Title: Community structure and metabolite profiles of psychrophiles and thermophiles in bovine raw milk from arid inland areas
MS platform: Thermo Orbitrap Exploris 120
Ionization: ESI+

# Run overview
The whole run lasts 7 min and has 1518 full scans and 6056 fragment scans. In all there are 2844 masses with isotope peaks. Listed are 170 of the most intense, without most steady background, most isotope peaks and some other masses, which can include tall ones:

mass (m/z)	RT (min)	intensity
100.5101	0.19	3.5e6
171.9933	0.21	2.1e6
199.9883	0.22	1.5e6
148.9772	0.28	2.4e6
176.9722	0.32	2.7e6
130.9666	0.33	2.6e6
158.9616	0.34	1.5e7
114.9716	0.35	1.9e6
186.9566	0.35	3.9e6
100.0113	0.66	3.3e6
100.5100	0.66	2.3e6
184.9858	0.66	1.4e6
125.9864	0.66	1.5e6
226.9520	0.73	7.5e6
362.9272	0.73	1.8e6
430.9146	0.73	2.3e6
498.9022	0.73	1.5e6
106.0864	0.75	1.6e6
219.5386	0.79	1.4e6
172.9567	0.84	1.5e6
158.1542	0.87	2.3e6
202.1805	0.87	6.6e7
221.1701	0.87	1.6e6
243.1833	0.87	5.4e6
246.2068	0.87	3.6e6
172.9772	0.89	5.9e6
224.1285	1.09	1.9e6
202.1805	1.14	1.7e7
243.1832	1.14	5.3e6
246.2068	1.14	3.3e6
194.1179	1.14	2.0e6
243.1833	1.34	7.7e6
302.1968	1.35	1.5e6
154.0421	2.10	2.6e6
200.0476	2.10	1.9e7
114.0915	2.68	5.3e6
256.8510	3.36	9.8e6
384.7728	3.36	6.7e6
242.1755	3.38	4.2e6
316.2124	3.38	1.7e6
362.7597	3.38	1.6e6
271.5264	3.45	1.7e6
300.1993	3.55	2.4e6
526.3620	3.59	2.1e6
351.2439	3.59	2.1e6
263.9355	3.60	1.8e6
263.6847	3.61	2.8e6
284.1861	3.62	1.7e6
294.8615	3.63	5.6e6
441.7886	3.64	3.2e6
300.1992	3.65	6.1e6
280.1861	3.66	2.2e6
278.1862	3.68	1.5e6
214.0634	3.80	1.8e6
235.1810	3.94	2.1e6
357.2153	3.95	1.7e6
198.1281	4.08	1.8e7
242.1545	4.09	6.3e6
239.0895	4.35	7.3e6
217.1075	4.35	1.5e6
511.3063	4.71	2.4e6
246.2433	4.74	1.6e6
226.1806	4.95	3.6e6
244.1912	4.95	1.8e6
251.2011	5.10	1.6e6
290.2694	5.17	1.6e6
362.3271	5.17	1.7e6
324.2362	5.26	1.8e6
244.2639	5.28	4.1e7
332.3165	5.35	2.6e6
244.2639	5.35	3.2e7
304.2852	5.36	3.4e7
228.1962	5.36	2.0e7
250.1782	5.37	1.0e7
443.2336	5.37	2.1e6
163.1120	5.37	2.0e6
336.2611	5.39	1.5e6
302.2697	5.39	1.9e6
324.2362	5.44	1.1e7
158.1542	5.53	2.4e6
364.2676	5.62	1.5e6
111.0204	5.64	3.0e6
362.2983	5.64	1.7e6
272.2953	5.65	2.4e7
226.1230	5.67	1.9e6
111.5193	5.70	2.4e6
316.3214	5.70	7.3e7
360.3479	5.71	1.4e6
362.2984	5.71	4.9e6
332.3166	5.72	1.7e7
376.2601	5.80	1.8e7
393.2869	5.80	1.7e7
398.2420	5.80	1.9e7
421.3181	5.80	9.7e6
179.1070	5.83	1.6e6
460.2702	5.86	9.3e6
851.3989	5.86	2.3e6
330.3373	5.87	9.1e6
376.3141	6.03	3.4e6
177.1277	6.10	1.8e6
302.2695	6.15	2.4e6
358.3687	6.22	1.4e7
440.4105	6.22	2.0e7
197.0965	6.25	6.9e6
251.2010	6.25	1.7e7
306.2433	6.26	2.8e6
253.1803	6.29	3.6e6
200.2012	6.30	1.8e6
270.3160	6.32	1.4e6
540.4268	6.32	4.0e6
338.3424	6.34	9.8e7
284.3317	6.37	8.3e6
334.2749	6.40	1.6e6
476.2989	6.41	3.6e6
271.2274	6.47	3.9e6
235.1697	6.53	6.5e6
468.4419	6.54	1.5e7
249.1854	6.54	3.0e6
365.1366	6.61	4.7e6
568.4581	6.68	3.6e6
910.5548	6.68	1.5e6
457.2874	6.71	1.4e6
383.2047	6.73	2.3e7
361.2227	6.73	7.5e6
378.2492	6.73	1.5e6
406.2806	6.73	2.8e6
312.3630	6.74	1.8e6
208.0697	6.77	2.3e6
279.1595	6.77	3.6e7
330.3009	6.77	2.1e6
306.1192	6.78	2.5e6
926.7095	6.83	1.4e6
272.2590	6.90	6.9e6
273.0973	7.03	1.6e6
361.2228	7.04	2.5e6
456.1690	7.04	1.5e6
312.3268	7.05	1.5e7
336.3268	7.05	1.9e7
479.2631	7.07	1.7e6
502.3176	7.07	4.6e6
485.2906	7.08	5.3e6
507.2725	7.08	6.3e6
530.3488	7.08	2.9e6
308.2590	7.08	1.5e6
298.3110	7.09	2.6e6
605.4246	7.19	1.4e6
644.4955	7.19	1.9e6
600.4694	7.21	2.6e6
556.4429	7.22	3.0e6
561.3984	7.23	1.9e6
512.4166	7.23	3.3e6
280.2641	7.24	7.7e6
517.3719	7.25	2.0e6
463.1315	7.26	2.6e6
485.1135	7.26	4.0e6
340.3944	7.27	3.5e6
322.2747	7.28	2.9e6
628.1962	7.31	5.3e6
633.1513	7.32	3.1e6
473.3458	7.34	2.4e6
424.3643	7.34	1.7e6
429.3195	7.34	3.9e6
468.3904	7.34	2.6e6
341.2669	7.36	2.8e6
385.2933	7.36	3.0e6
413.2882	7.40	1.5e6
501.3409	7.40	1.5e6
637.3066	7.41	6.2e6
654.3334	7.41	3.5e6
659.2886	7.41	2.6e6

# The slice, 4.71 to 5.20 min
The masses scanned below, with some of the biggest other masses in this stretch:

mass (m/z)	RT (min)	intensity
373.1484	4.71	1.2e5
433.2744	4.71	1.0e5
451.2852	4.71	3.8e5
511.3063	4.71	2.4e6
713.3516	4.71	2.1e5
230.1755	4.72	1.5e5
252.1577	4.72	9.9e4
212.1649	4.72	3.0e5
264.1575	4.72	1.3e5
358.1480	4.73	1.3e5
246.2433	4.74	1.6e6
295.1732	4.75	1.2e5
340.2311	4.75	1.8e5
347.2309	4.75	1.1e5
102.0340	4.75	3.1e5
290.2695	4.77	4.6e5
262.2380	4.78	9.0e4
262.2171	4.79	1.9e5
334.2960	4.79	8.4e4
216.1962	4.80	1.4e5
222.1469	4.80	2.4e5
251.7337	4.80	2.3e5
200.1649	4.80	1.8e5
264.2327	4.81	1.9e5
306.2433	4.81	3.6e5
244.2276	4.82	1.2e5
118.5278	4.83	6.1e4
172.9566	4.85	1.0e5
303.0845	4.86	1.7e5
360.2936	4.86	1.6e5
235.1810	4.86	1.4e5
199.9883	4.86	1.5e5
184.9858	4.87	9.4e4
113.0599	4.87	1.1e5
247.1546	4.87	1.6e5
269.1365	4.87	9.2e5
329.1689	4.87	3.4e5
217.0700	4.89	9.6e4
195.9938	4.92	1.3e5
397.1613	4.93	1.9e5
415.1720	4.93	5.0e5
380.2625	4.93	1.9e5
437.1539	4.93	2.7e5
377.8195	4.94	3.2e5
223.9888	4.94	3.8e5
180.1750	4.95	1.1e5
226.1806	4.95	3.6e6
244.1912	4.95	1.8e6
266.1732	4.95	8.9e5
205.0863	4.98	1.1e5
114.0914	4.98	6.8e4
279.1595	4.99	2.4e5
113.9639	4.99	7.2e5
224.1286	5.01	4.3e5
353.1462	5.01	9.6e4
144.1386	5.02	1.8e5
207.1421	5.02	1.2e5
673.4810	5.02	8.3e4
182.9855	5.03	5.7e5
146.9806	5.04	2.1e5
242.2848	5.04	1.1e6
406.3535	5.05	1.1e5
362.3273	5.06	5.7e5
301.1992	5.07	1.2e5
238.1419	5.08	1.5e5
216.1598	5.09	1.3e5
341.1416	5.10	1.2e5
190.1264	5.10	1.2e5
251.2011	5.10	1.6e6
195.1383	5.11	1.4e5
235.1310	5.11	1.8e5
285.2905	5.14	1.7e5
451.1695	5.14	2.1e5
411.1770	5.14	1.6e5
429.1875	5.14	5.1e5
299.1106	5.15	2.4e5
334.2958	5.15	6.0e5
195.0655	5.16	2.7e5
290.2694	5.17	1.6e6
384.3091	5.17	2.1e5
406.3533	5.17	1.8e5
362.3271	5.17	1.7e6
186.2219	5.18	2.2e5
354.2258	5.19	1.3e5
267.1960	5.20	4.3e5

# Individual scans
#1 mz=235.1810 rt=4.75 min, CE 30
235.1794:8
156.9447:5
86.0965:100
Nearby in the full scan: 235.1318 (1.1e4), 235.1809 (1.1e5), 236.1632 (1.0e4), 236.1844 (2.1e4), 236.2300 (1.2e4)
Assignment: C14H23N2O+; most likely C14H22N2O as [M+H]+. No structure assigned. This scan alone may not settle the call.
Assigned peaks:
  m/z 86.0965 C5H12N+
  m/z 235.1794 C14H23N2O+ (precursor)

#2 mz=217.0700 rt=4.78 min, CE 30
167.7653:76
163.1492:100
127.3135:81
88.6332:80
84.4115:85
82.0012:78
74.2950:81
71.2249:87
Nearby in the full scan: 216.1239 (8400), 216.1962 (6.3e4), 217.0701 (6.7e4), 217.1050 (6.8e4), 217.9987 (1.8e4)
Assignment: Ion formula C8H10N4NaO2+; adduct and structure open. Another ion of the same compound would help confirm this. The spectrum may be mixed.

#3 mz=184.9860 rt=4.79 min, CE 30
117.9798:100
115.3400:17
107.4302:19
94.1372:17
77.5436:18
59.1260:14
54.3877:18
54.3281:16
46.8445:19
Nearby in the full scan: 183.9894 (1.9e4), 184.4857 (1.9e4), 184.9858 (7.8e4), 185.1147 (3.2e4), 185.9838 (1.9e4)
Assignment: Likely inorganic or metal-containing ion. This scan alone may not settle the call. The spectrum may be mixed.

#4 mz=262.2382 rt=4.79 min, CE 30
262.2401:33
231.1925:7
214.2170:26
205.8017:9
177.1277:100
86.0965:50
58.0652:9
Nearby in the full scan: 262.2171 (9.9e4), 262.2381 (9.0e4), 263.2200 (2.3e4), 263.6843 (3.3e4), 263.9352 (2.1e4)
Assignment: Best ion formula, uncertain: C14H32NO3+. The spectrum may be mixed.

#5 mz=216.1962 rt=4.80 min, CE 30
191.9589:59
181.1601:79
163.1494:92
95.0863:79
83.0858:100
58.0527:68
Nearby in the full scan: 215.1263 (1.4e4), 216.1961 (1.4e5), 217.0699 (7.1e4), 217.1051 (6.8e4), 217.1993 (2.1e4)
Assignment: [M+NH4]+ of C12H22O2; best candidate, uncertain: gamma-Dodecalactone, CCCCCCCCC1CCC(=O)O1.
Assigned peaks:
  m/z 83.0858 C6H11+
  m/z 95.0863 C7H11+
  m/z 163.1494 C12H19+ (2 H2O + NH3 lost)
Candidates for C12H22O2 [M+NH4]+, with the chance of each:
  gamma-Dodecalactone, CCCCCCCCC1CCC(=O)O1 (61%)
  10-Methylundecan-4-olide, CC(C)CCCCCC1CCC(=O)O1 (4%)
  not listed (35%)

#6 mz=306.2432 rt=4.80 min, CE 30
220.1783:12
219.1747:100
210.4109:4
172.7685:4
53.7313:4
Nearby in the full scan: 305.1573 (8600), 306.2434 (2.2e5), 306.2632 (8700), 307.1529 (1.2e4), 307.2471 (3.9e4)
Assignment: Ion formula C19H32NO2+; adduct and structure open.
Assigned peaks:
  m/z 219.1747 C15H23O+ (C4H9NO lost)

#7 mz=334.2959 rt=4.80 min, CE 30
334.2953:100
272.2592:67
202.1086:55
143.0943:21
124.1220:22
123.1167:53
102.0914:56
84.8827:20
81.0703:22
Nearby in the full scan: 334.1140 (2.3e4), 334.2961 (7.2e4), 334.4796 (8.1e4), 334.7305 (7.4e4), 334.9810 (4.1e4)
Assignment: [M+H]+ of C18H39NO4; a weak lead is 2-[2-[decyl-[2-(2-hydroxyethoxy)ethyl]amino]ethoxy]ethanol, CCCCCCCCCCN(CCOCCO)CCOCCO or something close to it. This scan alone may not settle the call. The spectrum may be mixed.
Assigned peaks:
  m/z 81.0703 C6H9+
  m/z 102.0914 C5H12NO+
  m/z 123.1167 C9H15+
  m/z 272.2592 C16H34NO2+ (C2H6O2 lost)
  m/z 334.2953 C18H40NO4+ (precursor)

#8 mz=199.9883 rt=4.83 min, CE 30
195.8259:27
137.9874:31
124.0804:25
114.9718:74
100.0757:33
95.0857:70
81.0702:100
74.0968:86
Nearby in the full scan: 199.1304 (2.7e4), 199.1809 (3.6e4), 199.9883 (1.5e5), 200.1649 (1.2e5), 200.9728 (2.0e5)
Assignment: Likely iron adduct ion: FeC5H8N2O3+. This scan alone may not settle the call. The spectrum may be mixed.

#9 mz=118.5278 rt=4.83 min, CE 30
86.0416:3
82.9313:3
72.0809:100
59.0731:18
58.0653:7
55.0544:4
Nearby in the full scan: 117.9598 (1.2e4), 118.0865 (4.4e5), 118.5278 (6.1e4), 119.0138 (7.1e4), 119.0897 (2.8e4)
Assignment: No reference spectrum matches. No confident formula. The spectrum may be mixed.

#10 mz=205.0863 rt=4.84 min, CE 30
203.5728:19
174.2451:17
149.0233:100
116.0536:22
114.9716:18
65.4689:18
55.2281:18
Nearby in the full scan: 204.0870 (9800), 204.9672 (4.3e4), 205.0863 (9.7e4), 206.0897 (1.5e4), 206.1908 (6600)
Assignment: Ion formula C12H13O3+; adduct and structure open. Much of the strong signal is not assigned to this ion.

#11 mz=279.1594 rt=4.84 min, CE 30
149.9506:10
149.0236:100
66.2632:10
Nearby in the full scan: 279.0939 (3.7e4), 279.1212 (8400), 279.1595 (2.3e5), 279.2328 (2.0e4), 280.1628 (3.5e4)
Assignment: [M+H]+ of C16H22O4; a weak lead is Dibutyl phthalate, CCCCOC(=O)c1ccccc1C(=O)OCCCC or something close to it. Likely class: Benzene and substituted derivatives. This scan alone may not settle the call.
Assigned peaks:
  m/z 149.0236 C8H5O3+
Candidates for C16H22O4 [M+H]+, with the chance of each:
  Dibutyl phthalate, CCCCOC(=O)c1ccccc1C(=O)OCCCC (39%)
  Diisobutyl phthalate, CC(C)COC(=O)c1ccccc1C(=O)OCC(C)C (8%)
  Octyl hydrogen phthalate, CCCCCCCCOC(=O)c1ccccc1C(=O)O (5%)
  MEHP, CCCCC(CC)COC(=O)c1ccccc1C(=O)O (4%)
  not listed (44%)

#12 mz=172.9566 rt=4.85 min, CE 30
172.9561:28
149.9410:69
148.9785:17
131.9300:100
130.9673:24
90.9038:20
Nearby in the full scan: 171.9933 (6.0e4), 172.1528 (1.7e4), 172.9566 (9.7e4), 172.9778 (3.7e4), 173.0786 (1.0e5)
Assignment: Likely inorganic or metal-containing ion. The spectrum may be mixed.

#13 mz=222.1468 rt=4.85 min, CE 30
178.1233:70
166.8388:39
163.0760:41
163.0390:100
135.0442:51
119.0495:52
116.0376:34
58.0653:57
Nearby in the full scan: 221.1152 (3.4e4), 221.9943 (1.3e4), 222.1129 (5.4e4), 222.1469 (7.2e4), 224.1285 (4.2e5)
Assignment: Ion formula C11H21NNaO2+; adduct and structure open. Another ion of the same compound would help confirm this.

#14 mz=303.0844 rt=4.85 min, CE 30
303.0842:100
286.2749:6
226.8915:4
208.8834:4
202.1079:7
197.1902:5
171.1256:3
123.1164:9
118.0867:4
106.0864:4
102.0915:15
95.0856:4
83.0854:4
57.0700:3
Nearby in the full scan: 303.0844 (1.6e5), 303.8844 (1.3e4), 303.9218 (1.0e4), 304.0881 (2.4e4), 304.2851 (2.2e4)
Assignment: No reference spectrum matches. No confident formula.

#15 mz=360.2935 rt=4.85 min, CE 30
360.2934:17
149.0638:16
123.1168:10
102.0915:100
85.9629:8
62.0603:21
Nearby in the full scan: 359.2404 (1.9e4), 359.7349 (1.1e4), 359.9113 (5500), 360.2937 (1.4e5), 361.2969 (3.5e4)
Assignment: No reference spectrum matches. Tentative formulas, best first: C20H42NO2S+ 0.63. The first would be C20H41NO2S as [M+H]+. If C20H42NO2S+: fragments: 149.0638 C6H13O2S+, 123.1168 C9H15+, 102.0915 C5H12NO+, 62.0603 C2H8NO+.

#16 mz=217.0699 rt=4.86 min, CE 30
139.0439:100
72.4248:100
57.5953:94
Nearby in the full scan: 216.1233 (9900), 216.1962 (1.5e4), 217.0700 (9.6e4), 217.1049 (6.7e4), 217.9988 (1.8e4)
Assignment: Ion formula C8H10N4NaO2+; adduct and structure open. Another ion of the same compound would help confirm this.

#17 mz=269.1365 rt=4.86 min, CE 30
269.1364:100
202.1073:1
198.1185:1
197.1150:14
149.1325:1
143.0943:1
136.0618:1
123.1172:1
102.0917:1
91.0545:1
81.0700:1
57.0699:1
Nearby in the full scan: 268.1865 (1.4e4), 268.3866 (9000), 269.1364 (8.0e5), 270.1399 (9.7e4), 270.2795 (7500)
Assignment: Best ion formula, uncertain: C12H22NaO5+.
Assigned peaks:
  m/z 57.0699 C4H9+
  m/z 81.0700 C6H9+
  m/z 91.0545 C7H7+
  m/z 123.1172 C9H15+
  m/z 197.1150 C9H18NaO3+ (C3H4O2 lost)
  m/z 269.1364 C12H22NaO5+ (precursor)

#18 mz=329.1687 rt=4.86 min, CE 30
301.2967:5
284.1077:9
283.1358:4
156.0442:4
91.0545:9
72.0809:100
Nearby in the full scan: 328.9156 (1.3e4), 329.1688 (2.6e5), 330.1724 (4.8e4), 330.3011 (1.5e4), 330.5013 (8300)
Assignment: C19H25N2OS+; most likely C19H24N2OS as [M+H]+. No structure assigned.
Assigned peaks:
  m/z 72.0809 C4H10N+
  m/z 91.0545 C7H7+
  m/z 156.0442 C10H6NO+

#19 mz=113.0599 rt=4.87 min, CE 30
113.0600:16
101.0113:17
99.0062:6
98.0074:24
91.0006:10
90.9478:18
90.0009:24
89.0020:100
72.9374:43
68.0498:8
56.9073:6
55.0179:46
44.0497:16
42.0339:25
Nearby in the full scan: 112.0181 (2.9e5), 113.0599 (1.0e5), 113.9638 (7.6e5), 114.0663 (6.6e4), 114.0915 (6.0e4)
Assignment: Best ion formula, uncertain: C6H9O2+. This spectrum alone may not be enough to confirm it. Much of the strong signal is not assigned to this ion. The spectrum may be mixed.

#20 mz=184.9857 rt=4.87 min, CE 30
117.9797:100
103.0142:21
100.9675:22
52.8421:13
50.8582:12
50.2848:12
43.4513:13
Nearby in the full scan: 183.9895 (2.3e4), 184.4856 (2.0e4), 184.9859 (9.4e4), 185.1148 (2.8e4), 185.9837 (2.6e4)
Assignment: Likely inorganic or metal-containing ion. This scan alone may not settle the call.

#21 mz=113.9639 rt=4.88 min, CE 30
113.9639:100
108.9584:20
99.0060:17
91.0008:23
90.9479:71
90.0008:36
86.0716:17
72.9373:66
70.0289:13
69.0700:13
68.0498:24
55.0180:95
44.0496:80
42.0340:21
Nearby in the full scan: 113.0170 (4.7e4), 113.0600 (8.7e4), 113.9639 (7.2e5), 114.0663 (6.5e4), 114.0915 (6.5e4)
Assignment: Likely iron adduct ion: FeC2H4NO+.

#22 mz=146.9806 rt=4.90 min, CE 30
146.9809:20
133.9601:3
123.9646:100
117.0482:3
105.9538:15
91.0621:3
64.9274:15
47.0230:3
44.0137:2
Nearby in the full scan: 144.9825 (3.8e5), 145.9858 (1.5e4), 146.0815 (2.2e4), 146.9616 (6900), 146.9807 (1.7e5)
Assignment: Likely magnesium adduct ion: MgC2H4N2O2Cl+.

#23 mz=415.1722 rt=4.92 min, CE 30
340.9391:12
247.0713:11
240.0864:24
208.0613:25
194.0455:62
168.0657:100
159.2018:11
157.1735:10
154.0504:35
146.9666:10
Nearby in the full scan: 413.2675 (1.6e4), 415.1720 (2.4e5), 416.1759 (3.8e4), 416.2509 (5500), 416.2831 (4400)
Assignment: Best ion formula, uncertain: C18H27N2O9+. Another ion of the same compound would help confirm this.
Assigned peaks:
  m/z 154.0504 C7H8NO3+
  m/z 168.0657 C8H10NO3+
  m/z 194.0455 C9H8NO4+
  m/z 208.0613 C10H10NO4+
  m/z 240.0864 C11H14NO5+

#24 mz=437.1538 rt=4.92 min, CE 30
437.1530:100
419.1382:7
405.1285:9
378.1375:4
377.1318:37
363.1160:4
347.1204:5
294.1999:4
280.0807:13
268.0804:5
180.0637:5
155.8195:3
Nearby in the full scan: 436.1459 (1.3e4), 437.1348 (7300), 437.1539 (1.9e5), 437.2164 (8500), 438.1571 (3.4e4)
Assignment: Appears at about the same time as scan 23, and together they fit one molecule, C18H26N2O9, as [M+H]+ there and [M+Na]+ here. From this scan alone: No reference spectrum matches. No confident formula. Precursor loses CH4O to 405.1285, C2H4O2 to 377.1318.

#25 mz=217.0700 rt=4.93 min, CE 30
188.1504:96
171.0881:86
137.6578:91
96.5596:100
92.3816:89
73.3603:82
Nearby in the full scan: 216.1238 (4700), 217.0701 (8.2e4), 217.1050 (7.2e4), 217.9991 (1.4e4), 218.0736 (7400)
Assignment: Ion formula C8H10N4NaO2+; adduct and structure open. Another ion of the same compound would help confirm this.

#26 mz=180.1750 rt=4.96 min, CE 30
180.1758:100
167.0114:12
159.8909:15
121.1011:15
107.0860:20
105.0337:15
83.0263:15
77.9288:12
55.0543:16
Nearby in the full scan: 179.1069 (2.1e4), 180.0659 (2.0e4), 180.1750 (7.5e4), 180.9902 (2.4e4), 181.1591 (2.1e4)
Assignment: Ion formula C12H22N+; adduct and structure open. Possibly formed in the source.

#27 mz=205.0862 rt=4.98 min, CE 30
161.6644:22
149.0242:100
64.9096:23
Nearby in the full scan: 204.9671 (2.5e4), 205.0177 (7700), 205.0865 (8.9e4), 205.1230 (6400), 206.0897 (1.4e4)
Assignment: Ion formula C12H13O3+; adduct and structure open. This scan alone may not settle the call.
Assigned peaks:
  m/z 149.0242 C8H5O3+ (C4H8 lost)

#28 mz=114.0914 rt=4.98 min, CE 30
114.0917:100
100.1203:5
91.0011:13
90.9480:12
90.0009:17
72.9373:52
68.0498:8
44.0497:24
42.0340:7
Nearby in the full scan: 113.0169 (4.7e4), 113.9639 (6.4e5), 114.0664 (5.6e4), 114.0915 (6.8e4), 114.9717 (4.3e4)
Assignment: C6H12NO+; most likely C6H11NO as [M+H]+. No structure assigned. The spectrum may be mixed.

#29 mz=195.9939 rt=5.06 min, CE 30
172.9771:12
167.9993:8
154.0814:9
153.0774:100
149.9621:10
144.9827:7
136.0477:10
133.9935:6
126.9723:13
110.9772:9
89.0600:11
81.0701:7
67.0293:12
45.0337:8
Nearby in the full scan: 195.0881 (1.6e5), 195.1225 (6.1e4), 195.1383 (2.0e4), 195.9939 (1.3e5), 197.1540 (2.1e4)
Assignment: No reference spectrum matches. No confident formula.

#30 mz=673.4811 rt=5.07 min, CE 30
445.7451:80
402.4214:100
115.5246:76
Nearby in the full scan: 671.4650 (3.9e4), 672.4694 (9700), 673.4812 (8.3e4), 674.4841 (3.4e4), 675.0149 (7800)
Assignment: Best ion formula, uncertain: C37H70O8P+. This scan alone may not settle the call. Much of the strong signal is not assigned to this ion.

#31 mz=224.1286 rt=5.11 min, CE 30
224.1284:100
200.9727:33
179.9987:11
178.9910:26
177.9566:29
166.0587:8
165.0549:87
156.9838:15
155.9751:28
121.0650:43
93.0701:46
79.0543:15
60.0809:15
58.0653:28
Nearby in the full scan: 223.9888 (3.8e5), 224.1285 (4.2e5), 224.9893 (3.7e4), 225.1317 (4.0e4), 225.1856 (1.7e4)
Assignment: Best ion formula, uncertain: C12H18NO3+.
Assigned peaks:
  m/z 58.0653 C3H8N+
  m/z 60.0809 C3H10N+
  m/z 79.0543 C6H7+
  m/z 93.0701 C7H9+
  m/z 121.0650 C8H9O+
  m/z 165.0549 C9H9O3+ (C3H9N lost)
  m/z 224.1284 C12H18NO3+ (precursor)

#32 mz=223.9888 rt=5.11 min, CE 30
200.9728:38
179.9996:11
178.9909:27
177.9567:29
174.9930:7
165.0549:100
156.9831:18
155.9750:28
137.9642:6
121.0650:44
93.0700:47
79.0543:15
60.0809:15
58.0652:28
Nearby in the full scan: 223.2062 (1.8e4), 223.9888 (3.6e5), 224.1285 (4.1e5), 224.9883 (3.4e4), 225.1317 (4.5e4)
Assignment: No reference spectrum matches. No confident formula. The spectrum may be mixed.

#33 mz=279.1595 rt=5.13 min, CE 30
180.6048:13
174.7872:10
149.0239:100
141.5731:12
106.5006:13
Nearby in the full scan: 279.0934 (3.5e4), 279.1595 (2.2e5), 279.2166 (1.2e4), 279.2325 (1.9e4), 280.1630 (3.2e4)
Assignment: Ion formula C16H23O4+; adduct and structure open. Likely class: Benzene and substituted derivatives. This scan alone may not settle the call.
Assigned peaks:
  m/z 149.0239 C8H5O3+
Candidates for C16H22O4 [M+H]+, with the chance of each:
  Diisobutyl phthalate, CC(C)COC(=O)c1ccccc1C(=O)OCC(C)C (19%)
  Octyl hydrogen phthalate, CCCCCCCCOC(=O)c1ccccc1C(=O)O (5%)
  Dibutyl phthalate, CCCCOC(=O)c1ccccc1C(=O)OCCCC (5%)
  MEHP, CCCCC(CC)COC(=O)c1ccccc1C(=O)O (4%)
  not listed (67%)

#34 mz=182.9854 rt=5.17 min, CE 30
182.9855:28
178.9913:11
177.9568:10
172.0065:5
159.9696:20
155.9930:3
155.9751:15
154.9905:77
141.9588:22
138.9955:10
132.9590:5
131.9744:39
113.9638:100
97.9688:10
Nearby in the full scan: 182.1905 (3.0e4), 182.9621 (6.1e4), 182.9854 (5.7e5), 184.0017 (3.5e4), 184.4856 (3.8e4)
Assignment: Likely inorganic or metal-containing ion.

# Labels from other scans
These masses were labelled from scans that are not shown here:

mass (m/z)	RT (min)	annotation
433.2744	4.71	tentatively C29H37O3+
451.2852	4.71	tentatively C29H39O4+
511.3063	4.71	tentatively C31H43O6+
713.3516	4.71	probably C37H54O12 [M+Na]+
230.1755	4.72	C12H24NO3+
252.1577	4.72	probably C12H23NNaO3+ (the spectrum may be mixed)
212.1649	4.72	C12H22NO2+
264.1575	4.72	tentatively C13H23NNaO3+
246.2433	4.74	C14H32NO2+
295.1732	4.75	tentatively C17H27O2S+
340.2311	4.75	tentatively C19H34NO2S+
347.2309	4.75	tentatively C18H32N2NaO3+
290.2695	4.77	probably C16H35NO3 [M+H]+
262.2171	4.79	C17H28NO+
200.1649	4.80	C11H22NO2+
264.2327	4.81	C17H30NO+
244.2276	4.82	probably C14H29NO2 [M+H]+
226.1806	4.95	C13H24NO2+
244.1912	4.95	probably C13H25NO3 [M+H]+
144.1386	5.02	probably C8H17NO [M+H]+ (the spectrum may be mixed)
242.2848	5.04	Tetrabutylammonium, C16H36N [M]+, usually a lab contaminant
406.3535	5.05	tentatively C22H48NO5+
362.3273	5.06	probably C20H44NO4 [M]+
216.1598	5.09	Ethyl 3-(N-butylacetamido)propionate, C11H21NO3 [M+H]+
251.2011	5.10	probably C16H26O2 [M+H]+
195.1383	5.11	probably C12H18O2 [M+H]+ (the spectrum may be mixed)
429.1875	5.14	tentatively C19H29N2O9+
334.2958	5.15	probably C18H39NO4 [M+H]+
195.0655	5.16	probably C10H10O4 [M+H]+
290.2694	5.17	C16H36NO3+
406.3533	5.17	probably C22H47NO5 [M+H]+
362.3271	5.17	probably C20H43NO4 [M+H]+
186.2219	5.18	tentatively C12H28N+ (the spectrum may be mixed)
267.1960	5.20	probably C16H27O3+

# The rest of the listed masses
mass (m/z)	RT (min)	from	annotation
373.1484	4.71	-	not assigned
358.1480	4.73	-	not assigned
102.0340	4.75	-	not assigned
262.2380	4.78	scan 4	tentatively C14H32NO3+ (the spectrum may be mixed)
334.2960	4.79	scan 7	tentatively 2-[2-[decyl-[2-(2-hydroxyethoxy)ethyl]amino]ethoxy]ethanol or an isomer, C18H39NO4 [M+H]+ (the spectrum may be mixed), usually a lab contaminant
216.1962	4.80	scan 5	tentatively gamma-Dodecalactone, C12H22O2 [M+NH4]+
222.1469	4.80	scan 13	probably C11H21NNaO2+
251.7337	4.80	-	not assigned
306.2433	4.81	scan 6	C19H32NO2+
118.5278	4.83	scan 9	not assigned
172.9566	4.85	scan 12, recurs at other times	probably an inorganic or metal-containing ion (perhaps background, or a peak's tail)
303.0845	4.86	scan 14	not assigned
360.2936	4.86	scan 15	not assigned
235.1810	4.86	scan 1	probably C14H22N2O [M+H]+
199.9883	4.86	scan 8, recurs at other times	probably an iron adduct ion (perhaps background, or a peak's tail)
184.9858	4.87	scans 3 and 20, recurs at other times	probably an inorganic or metal-containing ion (perhaps background, or a peak's tail)
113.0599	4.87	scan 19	tentatively C6H9O2+ (the spectrum may be mixed)
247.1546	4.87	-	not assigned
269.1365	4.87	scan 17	tentatively C12H22NaO5+
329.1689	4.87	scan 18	probably C19H24N2OS [M+H]+
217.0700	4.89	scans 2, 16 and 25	probably C8H10N4NaO2+ (the spectrum may be mixed)
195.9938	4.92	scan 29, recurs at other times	not assigned (perhaps background, or a peak's tail)
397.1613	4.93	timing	probably [M+H-H2O]+ of the molecule that gives 415.1720 (tentatively C18H26N2O9)
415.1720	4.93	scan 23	tentatively C18H27N2O9+, which with 437.1539 and 397.1613 fits [M+H]+ of C18H26N2O9
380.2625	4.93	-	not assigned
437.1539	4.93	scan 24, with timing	probably [M+Na]+ of the molecule that gives 415.1720 (tentatively C18H26N2O9)
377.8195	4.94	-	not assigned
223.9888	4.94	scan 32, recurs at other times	not assigned (perhaps background, or a peak's tail)
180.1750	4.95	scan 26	probably C12H22N+
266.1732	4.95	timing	probably [M+Na]+ of the molecule that gives 244.1912 (C13H25NO3)
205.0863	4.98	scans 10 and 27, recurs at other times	probably C12H13O3+ (the spectrum may be mixed) (perhaps background, or a peak's tail)
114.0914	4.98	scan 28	probably C6H11NO [M+H]+ (the spectrum may be mixed)
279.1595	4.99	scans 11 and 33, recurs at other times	tentatively Dibutyl phthalate or an isomer, C16H22O4 [M+H]+, usually a lab contaminant (perhaps background, or a peak's tail)
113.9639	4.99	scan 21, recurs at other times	probably an iron adduct ion (perhaps background, or a peak's tail)
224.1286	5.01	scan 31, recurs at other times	tentatively C12H18NO3+ (perhaps background, or a peak's tail)
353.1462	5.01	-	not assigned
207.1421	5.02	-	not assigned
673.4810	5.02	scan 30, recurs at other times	tentatively C37H70O8P+ (the spectrum may be mixed) (perhaps background, or a peak's tail)
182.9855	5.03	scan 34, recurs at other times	probably an inorganic or metal-containing ion (perhaps background, or a peak's tail)
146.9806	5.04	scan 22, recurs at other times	probably a magnesium adduct ion (perhaps background, or a peak's tail)
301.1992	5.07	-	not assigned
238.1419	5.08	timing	probably [M+Na]+ of the molecule that gives 216.1598 (Ethyl 3-(N-butylacetamido)propionate)
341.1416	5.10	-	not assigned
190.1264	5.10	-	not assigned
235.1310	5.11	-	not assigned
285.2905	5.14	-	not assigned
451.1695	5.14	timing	probably [M+Na]+ of the molecule that gives 429.1875 (tentatively C19H28N2O9)
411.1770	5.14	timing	probably [M+H-H2O]+ of the molecule that gives 429.1875 (tentatively C19H28N2O9)
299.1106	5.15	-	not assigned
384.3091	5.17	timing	probably [M+Na]+ of the molecule that gives 362.3271 (C20H43NO4)
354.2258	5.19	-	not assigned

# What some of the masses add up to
- At 4.93 min, 3 masses probably come from one molecule, C18H26N2O9: 415.1720 [M+H]+, 437.1539 [M+Na]+ and 397.1613 [M+H-H2O]+.
- At 4.95 min, 2 masses probably come from one molecule, C13H25NO3: 244.1912 [M+H]+ and 266.1732 [M+Na]+.
- At 5.09 min, 2 masses probably come from one molecule, Ethyl 3-(N-butylacetamido)propionate (C11H21NO3): 216.1598 [M+H]+ and 238.1419 [M+Na]+.
- At 5.14 min, 3 masses probably come from one molecule, C19H28N2O9: 429.1875 [M+H]+, 451.1695 [M+Na]+ and 411.1770 [M+H-H2O]+.
- At 5.17 min, 2 masses probably come from one molecule, C20H43NO4: 362.3271 [M+H]+ and 384.3091 [M+Na]+.